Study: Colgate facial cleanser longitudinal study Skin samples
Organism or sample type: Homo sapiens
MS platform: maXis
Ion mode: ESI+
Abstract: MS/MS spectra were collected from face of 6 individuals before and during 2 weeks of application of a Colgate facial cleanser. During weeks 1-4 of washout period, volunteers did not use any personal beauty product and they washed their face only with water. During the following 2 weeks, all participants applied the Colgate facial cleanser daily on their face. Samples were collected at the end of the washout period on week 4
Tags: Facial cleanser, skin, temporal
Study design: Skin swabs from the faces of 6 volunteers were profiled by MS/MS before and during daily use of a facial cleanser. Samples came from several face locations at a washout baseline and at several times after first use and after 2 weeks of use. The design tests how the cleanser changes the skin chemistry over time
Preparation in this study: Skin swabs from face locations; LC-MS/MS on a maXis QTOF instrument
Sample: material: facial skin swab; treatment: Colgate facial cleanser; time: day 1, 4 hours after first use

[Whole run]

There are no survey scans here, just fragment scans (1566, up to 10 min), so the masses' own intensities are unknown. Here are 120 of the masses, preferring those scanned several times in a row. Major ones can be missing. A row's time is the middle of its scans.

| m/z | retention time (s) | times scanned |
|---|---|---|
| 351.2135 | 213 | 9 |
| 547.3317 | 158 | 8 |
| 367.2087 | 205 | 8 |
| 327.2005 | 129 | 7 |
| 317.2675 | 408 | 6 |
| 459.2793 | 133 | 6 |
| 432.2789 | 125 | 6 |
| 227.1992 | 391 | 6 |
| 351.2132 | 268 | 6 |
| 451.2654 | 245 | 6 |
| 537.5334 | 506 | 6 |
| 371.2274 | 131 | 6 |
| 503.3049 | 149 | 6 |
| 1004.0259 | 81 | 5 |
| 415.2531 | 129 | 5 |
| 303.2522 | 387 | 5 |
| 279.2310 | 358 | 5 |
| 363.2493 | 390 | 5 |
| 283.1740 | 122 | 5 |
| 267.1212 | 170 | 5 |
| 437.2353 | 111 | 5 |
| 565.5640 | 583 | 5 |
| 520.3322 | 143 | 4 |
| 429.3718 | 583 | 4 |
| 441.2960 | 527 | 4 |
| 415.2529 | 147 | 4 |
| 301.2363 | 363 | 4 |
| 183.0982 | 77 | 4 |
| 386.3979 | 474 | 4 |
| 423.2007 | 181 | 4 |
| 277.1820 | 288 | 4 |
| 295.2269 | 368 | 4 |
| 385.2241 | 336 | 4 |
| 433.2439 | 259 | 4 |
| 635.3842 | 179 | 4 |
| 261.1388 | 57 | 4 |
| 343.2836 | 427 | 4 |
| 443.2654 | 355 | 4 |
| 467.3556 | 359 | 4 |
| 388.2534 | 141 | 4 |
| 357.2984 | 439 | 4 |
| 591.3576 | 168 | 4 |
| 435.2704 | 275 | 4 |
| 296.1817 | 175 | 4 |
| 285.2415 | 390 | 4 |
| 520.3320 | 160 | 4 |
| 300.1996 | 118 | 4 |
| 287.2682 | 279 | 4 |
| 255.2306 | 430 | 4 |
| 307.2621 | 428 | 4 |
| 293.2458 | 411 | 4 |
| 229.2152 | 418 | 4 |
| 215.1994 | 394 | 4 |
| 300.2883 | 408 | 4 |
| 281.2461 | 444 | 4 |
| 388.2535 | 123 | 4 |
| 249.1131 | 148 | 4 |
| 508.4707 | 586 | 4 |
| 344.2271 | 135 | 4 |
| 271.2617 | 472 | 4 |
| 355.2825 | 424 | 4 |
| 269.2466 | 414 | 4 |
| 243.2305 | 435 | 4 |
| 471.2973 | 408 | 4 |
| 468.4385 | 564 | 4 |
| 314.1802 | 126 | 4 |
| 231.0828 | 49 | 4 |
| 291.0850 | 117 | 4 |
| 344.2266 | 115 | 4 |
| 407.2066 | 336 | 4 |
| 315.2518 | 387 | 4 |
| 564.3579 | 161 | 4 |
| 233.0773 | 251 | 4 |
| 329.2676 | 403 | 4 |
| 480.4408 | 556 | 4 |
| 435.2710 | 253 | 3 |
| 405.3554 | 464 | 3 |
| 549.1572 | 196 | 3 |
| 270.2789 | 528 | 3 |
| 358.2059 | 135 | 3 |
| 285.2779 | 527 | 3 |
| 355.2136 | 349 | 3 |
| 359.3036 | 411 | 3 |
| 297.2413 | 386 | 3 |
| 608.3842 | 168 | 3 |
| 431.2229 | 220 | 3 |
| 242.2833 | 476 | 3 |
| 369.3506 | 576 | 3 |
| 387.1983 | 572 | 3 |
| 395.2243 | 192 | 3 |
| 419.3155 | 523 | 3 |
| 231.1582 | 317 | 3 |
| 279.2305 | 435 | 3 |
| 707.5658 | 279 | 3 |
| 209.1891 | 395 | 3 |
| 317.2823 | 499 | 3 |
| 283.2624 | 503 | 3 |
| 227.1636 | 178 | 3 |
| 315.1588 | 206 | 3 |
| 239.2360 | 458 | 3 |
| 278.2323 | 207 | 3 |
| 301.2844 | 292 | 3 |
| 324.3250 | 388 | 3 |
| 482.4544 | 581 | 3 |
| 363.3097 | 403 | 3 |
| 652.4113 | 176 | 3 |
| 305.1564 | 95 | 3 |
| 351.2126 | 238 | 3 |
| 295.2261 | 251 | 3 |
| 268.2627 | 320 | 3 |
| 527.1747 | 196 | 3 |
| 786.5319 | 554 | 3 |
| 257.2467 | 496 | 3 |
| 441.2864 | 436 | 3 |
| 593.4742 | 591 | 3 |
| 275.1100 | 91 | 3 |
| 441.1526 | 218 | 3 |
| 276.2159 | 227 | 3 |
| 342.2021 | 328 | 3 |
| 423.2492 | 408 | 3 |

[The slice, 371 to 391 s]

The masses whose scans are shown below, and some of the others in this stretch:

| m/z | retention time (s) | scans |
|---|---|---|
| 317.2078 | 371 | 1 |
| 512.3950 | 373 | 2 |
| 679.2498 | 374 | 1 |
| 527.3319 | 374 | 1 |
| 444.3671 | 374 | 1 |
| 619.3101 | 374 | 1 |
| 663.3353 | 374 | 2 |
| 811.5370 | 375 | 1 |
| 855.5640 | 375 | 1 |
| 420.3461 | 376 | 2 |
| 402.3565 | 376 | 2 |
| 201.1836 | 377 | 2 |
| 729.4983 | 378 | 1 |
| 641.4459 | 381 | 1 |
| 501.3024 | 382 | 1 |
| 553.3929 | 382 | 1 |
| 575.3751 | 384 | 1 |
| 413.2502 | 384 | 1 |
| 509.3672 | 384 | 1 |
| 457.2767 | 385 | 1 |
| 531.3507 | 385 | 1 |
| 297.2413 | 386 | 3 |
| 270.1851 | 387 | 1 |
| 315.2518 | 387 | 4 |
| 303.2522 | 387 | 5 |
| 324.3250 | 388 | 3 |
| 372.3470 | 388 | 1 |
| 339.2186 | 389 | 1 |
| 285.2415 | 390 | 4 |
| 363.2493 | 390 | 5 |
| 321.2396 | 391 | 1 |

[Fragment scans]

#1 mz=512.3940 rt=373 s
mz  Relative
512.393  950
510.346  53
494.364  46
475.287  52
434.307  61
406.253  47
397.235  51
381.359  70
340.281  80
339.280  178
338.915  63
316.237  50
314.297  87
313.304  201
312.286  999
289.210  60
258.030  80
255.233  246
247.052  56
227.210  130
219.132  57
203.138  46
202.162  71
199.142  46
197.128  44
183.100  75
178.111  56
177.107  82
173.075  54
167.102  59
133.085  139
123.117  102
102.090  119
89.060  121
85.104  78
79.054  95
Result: Ion formula probably C29H54NO6+.

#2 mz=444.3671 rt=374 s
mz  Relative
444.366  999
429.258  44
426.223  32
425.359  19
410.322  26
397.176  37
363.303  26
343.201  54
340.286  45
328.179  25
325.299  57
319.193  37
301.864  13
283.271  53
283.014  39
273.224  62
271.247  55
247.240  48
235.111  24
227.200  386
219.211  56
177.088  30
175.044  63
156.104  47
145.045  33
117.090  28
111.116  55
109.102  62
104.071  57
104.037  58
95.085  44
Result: Ion formula probably C25H50NO5+. (p = 0.60).
Peak assignments:
  m/z 95.085 C7H11+
  m/z 104.071 C4H10NO2+
  m/z 109.102 C8H13+
  m/z 111.116 C8H15+
  m/z 117.090 C6H13O2+
  m/z 219.211 C16H27+
  m/z 227.200 C14H27O2+
  m/z 340.286 C20H38NO3+
  m/z 444.366 precursor

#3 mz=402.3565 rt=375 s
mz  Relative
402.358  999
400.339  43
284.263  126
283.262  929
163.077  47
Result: Ion formula probably C23H48NO4+. (p = 0.67).
Possible structures for C23H48NO4 [M]+ (probability):
  2-hexadecanoyloxyethyl-bis(2-hydroxyethyl)-methylazanium, CCCCCCCCCCCCCCCC(=O)OCC[N+](C)(CCO)CCO 0.46
  other 0.54
Peak assignments:
  m/z 283.262 C18H35O2+
  m/z 402.358 precursor

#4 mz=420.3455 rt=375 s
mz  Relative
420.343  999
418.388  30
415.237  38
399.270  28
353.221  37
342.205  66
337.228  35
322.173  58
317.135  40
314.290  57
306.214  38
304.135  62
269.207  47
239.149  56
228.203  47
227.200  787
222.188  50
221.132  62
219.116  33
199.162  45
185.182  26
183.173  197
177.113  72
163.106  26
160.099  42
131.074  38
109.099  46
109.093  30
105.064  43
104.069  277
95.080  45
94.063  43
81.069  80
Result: Ion formula probably C26H46NO3+. (p = 0.84).
Peak assignments:
  m/z 81.069 C6H9+
  m/z 104.069 C4H10NO2+
  m/z 183.173 C12H23O+
  m/z 221.132 C17H17+
  m/z 227.200 C14H27O2+
  m/z 420.343 precursor

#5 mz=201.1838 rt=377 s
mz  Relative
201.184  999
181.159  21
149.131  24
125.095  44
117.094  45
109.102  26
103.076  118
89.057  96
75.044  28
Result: Composition C12H25O2+; not identified further. This scan alone may not settle the call.

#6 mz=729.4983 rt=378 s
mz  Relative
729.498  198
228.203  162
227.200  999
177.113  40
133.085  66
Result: Likely CCCCCCCCCCCC(=O)OCCOCCOCCOCCOCCOCCOCCOCCOCCOCCOCCOCCO or a close isomer (C36H72O14, [M+H]+). (p = 0.74). Likely class: Fatty Acyls.
Peak assignments:
  m/z 133.085 C6H13O3+
  m/z 177.113 C8H17O4+
  m/z 227.200 C14H27O2+
  m/z 729.498 precursor

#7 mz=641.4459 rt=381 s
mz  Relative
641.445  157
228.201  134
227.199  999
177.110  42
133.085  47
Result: Likely CCCCCCCCCCCC(=O)OCCOCCOCCOCCOCCOCCOCCOCCOCCOCCO or a close isomer (C32H64O12, [M+H]+). (p = 0.78). Likely class: Fatty Acyls.
Peak assignments:
  m/z 133.085 C6H13O3+
  m/z 227.199 C14H27O2+
  m/z 641.445 precursor

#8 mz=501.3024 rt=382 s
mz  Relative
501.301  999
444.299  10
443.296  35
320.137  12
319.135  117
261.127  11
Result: Likely CCCCCCCCCCCC(=O)OCCOCCOCCOCCOCCOCC(=O)O or a close isomer (C24H46O9, [M+Na]+). (p = 0.74). Likely class: Carboxylic acids and derivatives.
Peak assignments:
  m/z 319.135 C12H24NaO8+
  m/z 443.296 C22H44NaO7+
  m/z 501.301 precursor

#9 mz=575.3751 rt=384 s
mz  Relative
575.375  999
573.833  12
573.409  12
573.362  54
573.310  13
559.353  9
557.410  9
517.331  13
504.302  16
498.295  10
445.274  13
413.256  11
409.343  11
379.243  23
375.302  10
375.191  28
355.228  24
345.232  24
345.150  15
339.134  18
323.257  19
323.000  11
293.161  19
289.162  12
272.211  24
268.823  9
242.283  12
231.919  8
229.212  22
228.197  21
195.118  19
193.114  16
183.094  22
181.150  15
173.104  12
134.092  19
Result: Composition C28H56NaO10+; not identified further. This ion alone may not settle the call.

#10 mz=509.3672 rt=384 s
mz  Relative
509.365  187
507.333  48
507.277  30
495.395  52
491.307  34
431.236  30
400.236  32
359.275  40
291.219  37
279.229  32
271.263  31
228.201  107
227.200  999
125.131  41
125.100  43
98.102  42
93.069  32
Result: Ion formula probably C26H53O9+. This scan alone may not settle the call. (p = 0.72).
Possible structures for C26H52O9 [M+H]+ (probability):
  CCCCCCCCCCCC(=O)OCCOCCOCCOCCOCCOCCOCCO 0.29
  other 0.71
Peak assignments:
  m/z 125.131 C9H17+
  m/z 227.200 C14H27O2+
  m/z 509.365 precursor

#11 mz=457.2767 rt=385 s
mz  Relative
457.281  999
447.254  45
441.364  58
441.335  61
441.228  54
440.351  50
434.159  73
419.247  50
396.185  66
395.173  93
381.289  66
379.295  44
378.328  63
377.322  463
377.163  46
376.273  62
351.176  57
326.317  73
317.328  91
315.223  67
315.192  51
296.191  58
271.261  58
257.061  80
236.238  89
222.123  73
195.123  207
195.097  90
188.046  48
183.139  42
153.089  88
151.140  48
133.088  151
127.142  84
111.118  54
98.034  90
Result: Ion formula probably C22H42NaO8+. This scan alone may not settle the call.

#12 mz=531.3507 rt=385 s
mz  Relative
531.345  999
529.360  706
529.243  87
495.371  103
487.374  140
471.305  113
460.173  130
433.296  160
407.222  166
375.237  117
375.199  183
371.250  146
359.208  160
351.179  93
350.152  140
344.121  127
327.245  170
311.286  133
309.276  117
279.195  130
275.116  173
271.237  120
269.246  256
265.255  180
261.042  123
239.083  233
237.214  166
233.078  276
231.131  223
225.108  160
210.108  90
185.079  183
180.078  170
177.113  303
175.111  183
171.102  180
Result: Ion formula probably C26H52NaO9+. This ion alone may not settle the call.

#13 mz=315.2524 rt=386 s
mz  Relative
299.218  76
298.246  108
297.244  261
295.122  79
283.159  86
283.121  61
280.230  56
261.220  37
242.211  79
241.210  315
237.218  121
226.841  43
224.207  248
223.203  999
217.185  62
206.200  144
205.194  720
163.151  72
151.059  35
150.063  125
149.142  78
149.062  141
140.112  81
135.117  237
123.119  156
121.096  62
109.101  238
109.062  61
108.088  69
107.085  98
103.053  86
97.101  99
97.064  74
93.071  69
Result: Composition C18H35O4+; not identified further. This scan alone may not settle the call. Much of the strong signal is not assigned to this ion.

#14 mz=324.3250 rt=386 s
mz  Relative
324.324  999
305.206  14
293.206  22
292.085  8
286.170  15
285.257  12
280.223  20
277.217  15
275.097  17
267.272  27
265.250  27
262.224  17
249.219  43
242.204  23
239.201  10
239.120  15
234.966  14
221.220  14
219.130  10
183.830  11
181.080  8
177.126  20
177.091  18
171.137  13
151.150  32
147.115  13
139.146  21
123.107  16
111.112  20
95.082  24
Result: Ion formula probably C21H42NO+. This scan alone may not settle the call.

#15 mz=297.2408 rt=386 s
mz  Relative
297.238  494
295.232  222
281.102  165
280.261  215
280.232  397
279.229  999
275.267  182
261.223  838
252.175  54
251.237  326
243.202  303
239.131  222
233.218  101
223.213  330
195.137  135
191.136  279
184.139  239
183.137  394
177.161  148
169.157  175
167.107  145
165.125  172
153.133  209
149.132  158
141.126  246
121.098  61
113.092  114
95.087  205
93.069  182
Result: Likely formula C18H32O3 ([M+H]+, ion C18H33O3+).

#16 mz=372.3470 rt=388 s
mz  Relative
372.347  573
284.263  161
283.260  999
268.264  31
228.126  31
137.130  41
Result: Ion formula probably C22H46NO3+. This scan alone may not settle the call. Much of the strong signal is not assigned to this ion.

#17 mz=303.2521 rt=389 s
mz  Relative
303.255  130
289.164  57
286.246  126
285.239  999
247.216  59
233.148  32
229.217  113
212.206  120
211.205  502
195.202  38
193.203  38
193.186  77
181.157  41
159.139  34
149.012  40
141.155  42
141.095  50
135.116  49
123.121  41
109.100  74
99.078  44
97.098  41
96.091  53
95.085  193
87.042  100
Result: Composition C17H35O4+; not identified further. This scan alone may not settle the call.

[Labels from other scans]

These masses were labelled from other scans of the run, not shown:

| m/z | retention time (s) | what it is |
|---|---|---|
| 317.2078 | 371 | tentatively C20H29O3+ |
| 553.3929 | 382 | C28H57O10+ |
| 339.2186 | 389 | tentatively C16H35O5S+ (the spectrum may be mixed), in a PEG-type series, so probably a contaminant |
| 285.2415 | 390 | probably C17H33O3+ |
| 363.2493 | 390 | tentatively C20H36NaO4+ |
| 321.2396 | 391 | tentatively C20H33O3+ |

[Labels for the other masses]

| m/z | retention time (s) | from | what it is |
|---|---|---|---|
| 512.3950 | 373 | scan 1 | tentatively C29H54NO6+ |
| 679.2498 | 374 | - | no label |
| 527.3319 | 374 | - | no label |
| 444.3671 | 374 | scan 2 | tentatively C25H50NO5+ |
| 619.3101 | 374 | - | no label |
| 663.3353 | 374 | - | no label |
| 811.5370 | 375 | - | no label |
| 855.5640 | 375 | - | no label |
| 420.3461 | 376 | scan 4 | tentatively C26H46NO3+ |
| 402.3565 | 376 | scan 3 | tentatively C23H48NO4+ |
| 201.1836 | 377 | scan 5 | probably C12H25O2+ |
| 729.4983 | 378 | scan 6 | likely CCCCCCCCCCCC(=O)OCCOCCOCCOCCOCCOCCOCCOCCOCCOCCOCCOCCO or an isomer, C36H72O14 [M+H]+, usually a lab contaminant |
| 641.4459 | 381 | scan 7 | likely CCCCCCCCCCCC(=O)OCCOCCOCCOCCOCCOCCOCCOCCOCCOCCO or an isomer, C32H64O12 [M+H]+, usually a lab contaminant |
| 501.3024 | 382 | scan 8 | likely CCCCCCCCCCCC(=O)OCCOCCOCCOCCOCCOCC(=O)O or an isomer, C24H46O9 [M+Na]+, usually a lab contaminant |
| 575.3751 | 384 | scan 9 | probably C28H56NaO10+ |
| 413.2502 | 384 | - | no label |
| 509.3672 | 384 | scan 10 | tentatively C26H53O9+ |
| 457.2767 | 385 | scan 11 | tentatively C22H42NaO8+ |
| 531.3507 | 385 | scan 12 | tentatively C26H52NaO9+ |
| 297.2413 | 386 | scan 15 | probably C18H32O3 [M+H]+ |
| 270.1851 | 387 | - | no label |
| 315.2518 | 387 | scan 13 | probably C18H35O4+ (the spectrum may be mixed) |
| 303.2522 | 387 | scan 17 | probably C17H35O4+ |
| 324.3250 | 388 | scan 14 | tentatively C21H42NO+ |
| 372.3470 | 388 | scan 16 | tentatively C22H46NO3+ (the spectrum may be mixed) |